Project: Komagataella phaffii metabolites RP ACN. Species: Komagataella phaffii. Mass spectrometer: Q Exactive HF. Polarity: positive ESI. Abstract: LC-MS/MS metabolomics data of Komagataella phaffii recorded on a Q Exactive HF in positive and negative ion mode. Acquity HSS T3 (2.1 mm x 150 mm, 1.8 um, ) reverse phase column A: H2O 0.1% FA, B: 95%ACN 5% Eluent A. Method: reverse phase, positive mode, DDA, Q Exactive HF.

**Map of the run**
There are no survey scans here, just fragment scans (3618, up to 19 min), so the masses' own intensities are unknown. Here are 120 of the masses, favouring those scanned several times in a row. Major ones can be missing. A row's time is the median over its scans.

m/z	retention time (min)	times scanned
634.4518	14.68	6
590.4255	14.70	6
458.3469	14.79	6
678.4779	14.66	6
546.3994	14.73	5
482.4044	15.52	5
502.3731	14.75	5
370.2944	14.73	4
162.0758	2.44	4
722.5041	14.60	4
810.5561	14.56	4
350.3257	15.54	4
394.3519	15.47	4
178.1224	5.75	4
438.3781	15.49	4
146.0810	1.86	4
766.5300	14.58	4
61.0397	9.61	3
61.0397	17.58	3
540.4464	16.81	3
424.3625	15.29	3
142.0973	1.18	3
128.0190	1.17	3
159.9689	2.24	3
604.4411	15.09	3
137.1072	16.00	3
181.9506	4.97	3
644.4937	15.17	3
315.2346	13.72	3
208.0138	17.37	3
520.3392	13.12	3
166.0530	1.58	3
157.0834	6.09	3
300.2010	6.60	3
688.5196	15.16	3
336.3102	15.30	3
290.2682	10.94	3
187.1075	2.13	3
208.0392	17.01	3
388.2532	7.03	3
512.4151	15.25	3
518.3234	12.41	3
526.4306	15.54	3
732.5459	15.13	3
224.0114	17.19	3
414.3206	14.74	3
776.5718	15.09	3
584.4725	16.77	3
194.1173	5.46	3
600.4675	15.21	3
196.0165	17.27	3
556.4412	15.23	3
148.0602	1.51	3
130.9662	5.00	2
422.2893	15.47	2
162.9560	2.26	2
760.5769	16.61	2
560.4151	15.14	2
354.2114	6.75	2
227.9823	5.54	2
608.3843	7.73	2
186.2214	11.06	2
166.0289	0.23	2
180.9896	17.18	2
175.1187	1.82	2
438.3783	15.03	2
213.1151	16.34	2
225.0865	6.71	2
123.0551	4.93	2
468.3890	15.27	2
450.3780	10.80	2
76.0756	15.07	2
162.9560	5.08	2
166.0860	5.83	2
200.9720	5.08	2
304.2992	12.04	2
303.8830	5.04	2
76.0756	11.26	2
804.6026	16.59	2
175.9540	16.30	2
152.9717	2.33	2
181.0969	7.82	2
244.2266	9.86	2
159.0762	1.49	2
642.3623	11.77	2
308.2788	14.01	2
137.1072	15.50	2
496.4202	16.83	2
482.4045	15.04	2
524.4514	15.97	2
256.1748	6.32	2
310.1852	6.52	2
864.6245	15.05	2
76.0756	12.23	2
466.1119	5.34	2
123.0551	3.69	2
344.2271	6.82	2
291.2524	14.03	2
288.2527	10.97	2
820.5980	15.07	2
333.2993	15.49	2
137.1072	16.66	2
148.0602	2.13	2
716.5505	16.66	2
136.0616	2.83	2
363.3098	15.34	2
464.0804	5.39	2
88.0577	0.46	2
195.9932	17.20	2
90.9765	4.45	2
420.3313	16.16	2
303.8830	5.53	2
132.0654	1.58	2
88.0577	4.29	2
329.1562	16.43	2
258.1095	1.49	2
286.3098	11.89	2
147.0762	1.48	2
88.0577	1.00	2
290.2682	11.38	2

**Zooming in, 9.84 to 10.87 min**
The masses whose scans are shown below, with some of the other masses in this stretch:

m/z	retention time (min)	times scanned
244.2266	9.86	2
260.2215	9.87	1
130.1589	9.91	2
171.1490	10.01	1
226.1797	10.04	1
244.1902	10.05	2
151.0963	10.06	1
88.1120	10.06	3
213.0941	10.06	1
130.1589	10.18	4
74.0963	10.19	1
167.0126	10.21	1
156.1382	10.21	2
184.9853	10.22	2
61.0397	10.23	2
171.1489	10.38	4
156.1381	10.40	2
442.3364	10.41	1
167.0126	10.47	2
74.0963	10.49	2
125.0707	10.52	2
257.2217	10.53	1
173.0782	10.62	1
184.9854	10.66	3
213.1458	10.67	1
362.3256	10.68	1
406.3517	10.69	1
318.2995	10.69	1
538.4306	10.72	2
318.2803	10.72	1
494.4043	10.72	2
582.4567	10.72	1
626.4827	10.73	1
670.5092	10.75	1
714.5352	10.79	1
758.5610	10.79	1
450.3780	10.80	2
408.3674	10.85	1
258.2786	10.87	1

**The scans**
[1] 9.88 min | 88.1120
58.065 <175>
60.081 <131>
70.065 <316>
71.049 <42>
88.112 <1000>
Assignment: Ion C5H14N+, likely [M+H]+ of C5H13N; structure open.

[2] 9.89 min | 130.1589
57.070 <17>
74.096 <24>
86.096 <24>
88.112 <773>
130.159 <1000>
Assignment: Composition C8H20N+; not identified further. Class: Organonitrogen compounds.
Annotated peaks: m/z 88.112 C5H14N+; m/z 130.159 C8H20N+ precursor

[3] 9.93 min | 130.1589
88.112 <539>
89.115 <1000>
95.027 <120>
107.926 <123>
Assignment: Composition C8H20N+; not identified further. Some main peaks are unassigned, so the spectrum may be mixed.

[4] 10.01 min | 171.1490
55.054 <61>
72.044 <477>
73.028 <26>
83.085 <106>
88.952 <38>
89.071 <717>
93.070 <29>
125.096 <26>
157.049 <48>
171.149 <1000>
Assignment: Ion C9H19N2O+, likely [M+H]+ of C9H18N2O; structure open.
Candidates for C9H18N2O [M+H]+, with the chance of each: 27% 3-Cyclohexyl-1,1-dimethylurea, CN(C)C(=O)NC1CCCCC1; 73% other
Annotated peaks: m/z 55.054 C4H7+; m/z 72.044 C3H6NO+; m/z 83.085 C6H11+; m/z 89.071 C3H9N2O+; m/z 93.070 C7H9+; m/z 171.149 C9H19N2O+ precursor

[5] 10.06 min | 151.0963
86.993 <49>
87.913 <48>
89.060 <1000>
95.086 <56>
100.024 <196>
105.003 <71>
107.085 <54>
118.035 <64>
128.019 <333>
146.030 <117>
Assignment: Ion C6H15O4+, likely [M+H]+ of C6H14O4; structure open. Class: Organooxygen compounds.
Candidates for C6H14O4 [M+H]+, with the chance of each: 58% Triethylene glycol, OCCOCCOCCO; 42% other
Annotated peaks: m/z 89.060 C4H9O2+

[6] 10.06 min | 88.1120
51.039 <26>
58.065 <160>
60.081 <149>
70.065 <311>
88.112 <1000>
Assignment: Ion C5H14N+, likely [M+H]+ of C5H13N; structure open.

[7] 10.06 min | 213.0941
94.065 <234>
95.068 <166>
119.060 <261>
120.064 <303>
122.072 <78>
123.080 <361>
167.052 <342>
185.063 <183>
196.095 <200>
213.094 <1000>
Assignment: Tentative composition C11H17O2S+. The call may need more than this one scan.

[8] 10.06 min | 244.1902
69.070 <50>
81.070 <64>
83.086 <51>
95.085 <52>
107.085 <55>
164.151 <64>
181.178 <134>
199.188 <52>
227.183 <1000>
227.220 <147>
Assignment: Tentative composition C13H26NO3+. Some main peaks are unassigned, so the spectrum may be mixed.

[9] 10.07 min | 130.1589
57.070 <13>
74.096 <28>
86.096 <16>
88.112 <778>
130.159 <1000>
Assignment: Composition C8H20N+; not identified further. Class: Organonitrogen compounds.
Annotated peaks: m/z 88.112 C5H14N+; m/z 130.159 C8H20N+ precursor

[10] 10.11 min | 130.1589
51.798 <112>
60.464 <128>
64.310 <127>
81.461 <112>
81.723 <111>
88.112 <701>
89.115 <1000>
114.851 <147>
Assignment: Composition C8H20N+; not identified further. Some main peaks are unassigned, so the spectrum may be mixed.

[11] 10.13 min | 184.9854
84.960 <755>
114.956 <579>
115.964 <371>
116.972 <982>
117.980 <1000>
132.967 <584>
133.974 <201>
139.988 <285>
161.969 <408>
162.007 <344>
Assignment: Likely inorganic or metal-containing ion.

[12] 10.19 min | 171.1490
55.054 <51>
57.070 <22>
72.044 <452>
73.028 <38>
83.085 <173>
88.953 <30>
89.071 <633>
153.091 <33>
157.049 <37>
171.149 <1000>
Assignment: Ion C9H19N2O+, likely [M+H]+ of C9H18N2O; structure open.
Candidates for C9H18N2O [M+H]+, with the chance of each: 28% 3-Cyclohexyl-1,1-dimethylurea, CN(C)C(=O)NC1CCCCC1; 72% other
Annotated peaks: m/z 55.054 C4H7+; m/z 72.044 C3H6NO+; m/z 83.085 C6H11+; m/z 89.071 C3H9N2O+; m/z 171.149 C9H19N2O+ precursor

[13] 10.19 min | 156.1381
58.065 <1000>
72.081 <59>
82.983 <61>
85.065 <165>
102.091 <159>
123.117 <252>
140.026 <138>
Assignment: Tentatively Triacetonamine, CC1(C)CC(=O)CC(C)(C)N1 (C9H17NO, [M+H]+).
Candidates for C9H17NO [M+H]+, with the chance of each: 64% Triacetonamine, CC1(C)CC(=O)CC(C)(C)N1; 36% other
Annotated peaks: m/z 58.065 C3H8N+; m/z 72.081 C4H10N+; m/z 85.065 C5H9O+; m/z 102.091 C5H12NO+

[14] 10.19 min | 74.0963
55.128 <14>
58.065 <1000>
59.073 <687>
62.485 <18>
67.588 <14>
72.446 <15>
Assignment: Composition C4H12N+; not identified further. Class: Organonitrogen compounds.
Annotated peaks: m/z 58.065 C3H8N+

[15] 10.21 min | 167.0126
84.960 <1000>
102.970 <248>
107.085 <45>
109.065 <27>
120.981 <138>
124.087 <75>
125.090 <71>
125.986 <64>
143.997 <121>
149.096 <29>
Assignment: Likely inorganic or metal-containing ion.

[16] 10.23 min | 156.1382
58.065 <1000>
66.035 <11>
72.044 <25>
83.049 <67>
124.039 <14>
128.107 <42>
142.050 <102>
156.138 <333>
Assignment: Likely Triacetonamine, CC1(C)CC(=O)CC(C)(C)N1 (C9H17NO, [M+H]+).
Candidates for C9H17NO [M+H]+, with the chance of each: 80% Triacetonamine, CC1(C)CC(=O)CC(C)(C)N1; 20% other
Annotated peaks: m/z 58.065 C3H8N+; m/z 83.049 C5H7O+; m/z 128.107 C7H14NO+; m/z 156.138 C9H18NO+ precursor

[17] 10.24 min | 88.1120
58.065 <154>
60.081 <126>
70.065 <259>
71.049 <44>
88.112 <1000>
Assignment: Ion C5H14N+, likely [M+H]+ of C5H13N; structure open.

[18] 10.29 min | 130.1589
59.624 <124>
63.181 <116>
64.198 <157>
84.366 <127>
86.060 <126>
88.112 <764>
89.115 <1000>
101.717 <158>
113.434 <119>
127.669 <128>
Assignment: Composition C8H20N+; not identified further. Some main peaks are unassigned, so the spectrum may be mixed.

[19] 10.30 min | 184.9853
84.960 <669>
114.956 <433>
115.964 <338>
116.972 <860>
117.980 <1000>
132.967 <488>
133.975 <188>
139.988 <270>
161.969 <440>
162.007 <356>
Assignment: Likely inorganic or metal-containing ion.

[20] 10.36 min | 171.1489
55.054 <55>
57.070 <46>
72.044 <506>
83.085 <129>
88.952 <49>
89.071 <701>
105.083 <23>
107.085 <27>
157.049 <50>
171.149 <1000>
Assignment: Ion C9H19N2O+, likely [M+H]+ of C9H18N2O; structure open.
Candidates for C9H18N2O [M+H]+, with the chance of each: 27% 3-Cyclohexyl-1,1-dimethylurea, CN(C)C(=O)NC1CCCCC1; 73% other
Annotated peaks: m/z 55.054 C4H7+; m/z 57.070 C4H9+; m/z 72.044 C3H6NO+; m/z 83.085 C6H11+; m/z 89.071 C3H9N2O+; m/z 171.149 C9H19N2O+ precursor

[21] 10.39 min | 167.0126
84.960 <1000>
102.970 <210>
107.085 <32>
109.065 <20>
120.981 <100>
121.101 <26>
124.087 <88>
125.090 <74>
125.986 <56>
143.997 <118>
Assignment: Likely inorganic or metal-containing ion.

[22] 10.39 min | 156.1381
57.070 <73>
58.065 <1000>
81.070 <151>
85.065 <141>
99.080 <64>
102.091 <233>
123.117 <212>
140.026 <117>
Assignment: Tentatively Triacetonamine, CC1(C)CC(=O)CC(C)(C)N1 (C9H17NO, [M+H]+).
Candidates for C9H17NO [M+H]+, with the chance of each: 65% Triacetonamine, CC1(C)CC(=O)CC(C)(C)N1; 35% other
Annotated peaks: m/z 57.070 C4H9+; m/z 58.065 C3H8N+; m/z 81.070 C6H9+; m/z 85.065 C5H9O+; m/z 99.080 C6H11O+; m/z 102.091 C5H12NO+

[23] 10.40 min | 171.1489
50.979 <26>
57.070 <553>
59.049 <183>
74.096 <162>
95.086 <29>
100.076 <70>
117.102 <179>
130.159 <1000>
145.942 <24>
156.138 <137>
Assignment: Ion C9H19N2O+, likely [M+H]+ of C9H18N2O; structure open.

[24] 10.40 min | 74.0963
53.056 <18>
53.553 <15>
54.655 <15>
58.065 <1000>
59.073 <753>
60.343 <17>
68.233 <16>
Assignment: Ion C4H12N+, likely [M+H]+ of C4H11N; structure open. Class: Organonitrogen compounds.
Annotated peaks: m/z 58.065 C3H8N+

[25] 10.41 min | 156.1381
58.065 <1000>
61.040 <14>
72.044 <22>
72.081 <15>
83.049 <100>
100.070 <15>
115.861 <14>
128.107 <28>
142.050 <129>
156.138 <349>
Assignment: Likely Triacetonamine, CC1(C)CC(=O)CC(C)(C)N1 (C9H17NO, [M+H]+).
Candidates for C9H17NO [M+H]+, with the chance of each: 80% Triacetonamine, CC1(C)CC(=O)CC(C)(C)N1; 20% other
Annotated peaks: m/z 58.065 C3H8N+; m/z 83.049 C5H7O+; m/z 156.138 C9H18NO+ precursor

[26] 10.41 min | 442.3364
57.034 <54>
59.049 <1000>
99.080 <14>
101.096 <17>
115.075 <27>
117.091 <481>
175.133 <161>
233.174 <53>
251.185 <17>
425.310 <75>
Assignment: Likely PPG (7), CC(O)COC(C)COC(C)COC(C)COC(C)COC(C)COC(C)CO (C21H44O8, [M+NH4]+). Class: Organooxygen compounds.
Candidates for C21H44O8 [M+NH4]+, with the chance of each: 86% PPG (7), CC(O)COC(C)COC(C)COC(C)COC(C)COC(C)COC(C)CO; 3% CC(O)COCC(C)OCC(C)OCC(C)OCC(C)OCC(C)OCC(C)O; 11% other
Annotated peaks: m/z 57.034 C3H5O+; m/z 59.049 C3H7O+; m/z 117.091 C6H13O2+; m/z 175.133 C9H19O3+; m/z 233.174 C12H25O4+; m/z 425.310 C21H45O8+

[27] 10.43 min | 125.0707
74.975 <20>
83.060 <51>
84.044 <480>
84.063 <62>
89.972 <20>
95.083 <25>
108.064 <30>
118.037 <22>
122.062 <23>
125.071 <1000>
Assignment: Composition C6H9N2O+; not identified further. This scan alone may not settle the call.
Annotated peaks: m/z 83.060 C4H7N2+; m/z 84.044 C4H6NO+; m/z 125.071 C6H9N2O+ precursor

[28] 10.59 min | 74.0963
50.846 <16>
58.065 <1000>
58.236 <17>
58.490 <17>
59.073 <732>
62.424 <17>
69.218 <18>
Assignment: Composition C4H12N+; not identified further. Class: Organonitrogen compounds.
Annotated peaks: m/z 58.065 C3H8N+

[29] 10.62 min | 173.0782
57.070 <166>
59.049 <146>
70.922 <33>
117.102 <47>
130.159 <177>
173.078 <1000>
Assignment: Tentative composition C6H14NaO4+.
Candidates for C6H14O4 [M+Na]+, with the chance of each: 35% Triethylene glycol, OCCOCCOCCO; 65% other
Annotated peaks: m/z 57.070 C4H9+; m/z 59.049 C3H7O+; m/z 173.078 C6H14NaO4+ precursor

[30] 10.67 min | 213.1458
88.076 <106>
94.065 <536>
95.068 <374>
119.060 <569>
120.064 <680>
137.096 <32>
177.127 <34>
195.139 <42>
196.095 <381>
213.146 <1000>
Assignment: No confident formula. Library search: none.

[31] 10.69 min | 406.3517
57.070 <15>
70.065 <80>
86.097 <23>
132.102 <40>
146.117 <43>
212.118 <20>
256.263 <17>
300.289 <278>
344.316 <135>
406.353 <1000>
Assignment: Tentatively CCCCCCCCCCCCN(CCOCCO)CCOCCOCCO or a related isomer (C22H47NO5, [M+H]+). Class: Organonitrogen compounds.
Annotated peaks: m/z 57.070 C4H9+; m/z 70.065 C4H8N+; m/z 86.097 C5H12N+; m/z 132.102 C6H14NO2+; m/z 146.117 C7H16NO2+; m/z 256.263 C16H34NO+; m/z 300.289 C18H38NO2+; m/z 344.316 C20H42NO3+; m/z 406.353 C22H48NO5+ precursor

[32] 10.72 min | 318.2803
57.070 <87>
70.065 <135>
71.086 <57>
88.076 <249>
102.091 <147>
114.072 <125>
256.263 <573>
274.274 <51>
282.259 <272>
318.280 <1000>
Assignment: Mass differences fit 2 H2O to 282.259. Fragments with one fitting formula: 102.091 C5H12NO+, 88.076 C4H10NO+, 71.086 C5H11+, 70.065 C4H8N+, 57.070 C4H9+. Possible markers: 70.065 (proline immonium). Tentative formulas, best first: C18H37FNO2+ 0.14. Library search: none.

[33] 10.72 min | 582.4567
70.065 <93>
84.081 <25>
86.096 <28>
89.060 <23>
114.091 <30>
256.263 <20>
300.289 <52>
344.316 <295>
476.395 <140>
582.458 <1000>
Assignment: Ion C30H64NO9+, likely [M+H]+ of C30H63NO9; structure open.
Candidates for C30H63NO9 [M+H]+, with the chance of each: 22% CCCCCCCCCCCCN(CCOCCOCCO)CCOCCOCCOCCOCCOCCO (in silico); 78% other
Annotated peaks: m/z 70.065 C4H8N+; m/z 84.081 C5H10N+; m/z 86.096 C5H12N+; m/z 89.060 C4H9O2+; m/z 114.091 C6H12NO+; m/z 256.263 C16H34NO+; m/z 300.289 C18H38NO2+; m/z 344.316 C20H42NO3+; m/z 476.395 C26H54NO6+; m/z 582.458 C30H64NO9+ precursor

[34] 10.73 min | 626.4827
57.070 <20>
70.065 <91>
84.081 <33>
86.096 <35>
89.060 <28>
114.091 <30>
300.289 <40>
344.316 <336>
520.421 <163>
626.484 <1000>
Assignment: Tentative composition C32H68NO10+.
Candidates for C32H67NO10 [M+H]+, with the chance of each: 19% CCCCCCCCCCCCN(CCOCCOCCO)CCOCCOCCOCCOCCOCCOCCO (in silico); 81% other
Annotated peaks: m/z 57.070 C4H9+; m/z 70.065 C4H8N+; m/z 84.081 C5H10N+; m/z 86.096 C5H12N+; m/z 89.060 C4H9O2+; m/z 114.091 C6H12NO+; m/z 300.289 C18H38NO2+; m/z 344.316 C20H42NO3+; m/z 520.421 C28H58NO7+; m/z 626.484 C32H68NO10+ precursor

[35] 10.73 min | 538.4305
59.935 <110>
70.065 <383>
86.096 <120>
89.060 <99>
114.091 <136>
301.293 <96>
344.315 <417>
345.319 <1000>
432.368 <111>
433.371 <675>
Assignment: Tentative composition C28H60NO8+. This scan alone may not settle the call.

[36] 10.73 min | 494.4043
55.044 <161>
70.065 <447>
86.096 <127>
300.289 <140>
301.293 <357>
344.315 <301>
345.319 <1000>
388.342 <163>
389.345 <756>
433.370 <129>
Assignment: Composition C26H56NO7+; not identified further. This scan alone may not settle the call.

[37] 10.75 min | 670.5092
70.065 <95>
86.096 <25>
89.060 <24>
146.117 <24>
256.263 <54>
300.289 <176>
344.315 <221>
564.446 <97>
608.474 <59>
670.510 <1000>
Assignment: Ion C34H72NO11+, likely [M+H]+ of C34H71NO11; structure open.
Candidates for C34H71NO11 [M+H]+, with the chance of each: 9% CCCCCCCCCCCCN(CCOCCO)CCOCCOCCOCCOCCOCCOCCOCCOCCO (in silico); 8% CCCCCCCCCCCCN(CCOCCOCCO)CCOCCOCCOCCOCCOCCOCCOCCO (in silico); 83% other
Annotated peaks: m/z 70.065 C4H8N+; m/z 86.096 C5H12N+; m/z 89.060 C4H9O2+; m/z 146.117 C7H16NO2+; m/z 256.263 C16H34NO+; m/z 300.289 C18H38NO2+; m/z 344.315 C20H42NO3+; m/z 564.446 C30H62NO8+; m/z 608.474 C32H66NO9+; m/z 670.510 C34H72NO11+ precursor

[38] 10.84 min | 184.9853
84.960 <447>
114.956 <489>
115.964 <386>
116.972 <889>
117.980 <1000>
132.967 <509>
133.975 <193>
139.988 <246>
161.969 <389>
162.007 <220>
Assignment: Likely inorganic or metal-containing ion.

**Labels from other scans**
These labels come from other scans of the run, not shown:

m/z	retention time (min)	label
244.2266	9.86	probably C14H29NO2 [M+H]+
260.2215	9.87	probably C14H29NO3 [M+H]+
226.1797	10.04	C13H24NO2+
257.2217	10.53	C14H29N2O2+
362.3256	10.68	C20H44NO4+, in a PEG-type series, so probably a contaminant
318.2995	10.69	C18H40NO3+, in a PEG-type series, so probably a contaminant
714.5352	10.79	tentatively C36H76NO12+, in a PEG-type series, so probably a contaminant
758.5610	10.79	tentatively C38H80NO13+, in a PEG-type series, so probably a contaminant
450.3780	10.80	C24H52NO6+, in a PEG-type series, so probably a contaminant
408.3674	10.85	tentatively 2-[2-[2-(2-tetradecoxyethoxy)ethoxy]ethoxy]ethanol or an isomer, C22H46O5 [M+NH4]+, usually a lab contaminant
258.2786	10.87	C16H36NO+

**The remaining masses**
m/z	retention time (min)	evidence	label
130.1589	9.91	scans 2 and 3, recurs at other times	C8H20N+ (perhaps background, or a peak's tail)
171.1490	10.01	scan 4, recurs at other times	probably C9H18N2O [M+H]+ (perhaps background, or a peak's tail)
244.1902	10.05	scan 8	tentatively C13H26NO3+ (the spectrum may be mixed)
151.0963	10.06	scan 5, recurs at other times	probably C6H14O4 [M+H]+ (perhaps background, or a peak's tail)
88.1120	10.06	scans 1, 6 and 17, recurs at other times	probably C5H13N [M+H]+ (perhaps background, or a peak's tail)
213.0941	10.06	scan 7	tentatively C11H17O2S+
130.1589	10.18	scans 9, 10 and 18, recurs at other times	C8H20N+ (perhaps background, or a peak's tail)
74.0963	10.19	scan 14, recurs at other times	C4H12N+ (perhaps background, or a peak's tail)
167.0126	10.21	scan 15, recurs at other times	probably an inorganic or metal-containing ion (perhaps background, or a peak's tail)
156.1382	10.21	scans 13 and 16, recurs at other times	likely Triacetonamine, C9H17NO [M+H]+, usually a lab contaminant (perhaps background, or a peak's tail)
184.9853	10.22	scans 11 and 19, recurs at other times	probably an inorganic or metal-containing ion (perhaps background, or a peak's tail)
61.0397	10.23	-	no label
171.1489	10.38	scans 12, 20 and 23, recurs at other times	probably C9H18N2O [M+H]+ (perhaps background, or a peak's tail)
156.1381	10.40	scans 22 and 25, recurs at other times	likely Triacetonamine, C9H17NO [M+H]+, usually a lab contaminant (perhaps background, or a peak's tail)
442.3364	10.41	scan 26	likely PPG (7), C21H44O8 [M+NH4]+, usually a lab contaminant
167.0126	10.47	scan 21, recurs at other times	probably an inorganic or metal-containing ion (perhaps background, or a peak's tail)
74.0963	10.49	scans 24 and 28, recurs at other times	probably C4H11N [M+H]+ (perhaps background, or a peak's tail)
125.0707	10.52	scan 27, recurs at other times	probably C6H9N2O+ (perhaps background, or a peak's tail)
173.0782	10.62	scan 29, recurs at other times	tentatively C6H14NaO4+ (perhaps background, or a peak's tail)
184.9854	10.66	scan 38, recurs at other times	probably an inorganic or metal-containing ion (perhaps background, or a peak's tail)
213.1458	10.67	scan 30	no label
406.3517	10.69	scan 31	tentatively CCCCCCCCCCCCN(CCOCCO)CCOCCOCCO or an isomer, C22H47NO5 [M+H]+, usually a lab contaminant
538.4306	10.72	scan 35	tentatively C28H60NO8+, in a PEG-type series, so probably a contaminant
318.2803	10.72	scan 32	no label
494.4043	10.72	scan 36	probably C26H56NO7+, in a PEG-type series, so probably a contaminant
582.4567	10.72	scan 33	probably C30H63NO9 [M+H]+, in a PEG-type series, so probably a contaminant
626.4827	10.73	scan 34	tentatively C32H68NO10+, in a PEG-type series, so probably a contaminant
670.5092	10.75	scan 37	probably C34H71NO11 [M+H]+, in a PEG-type series, so probably a contaminant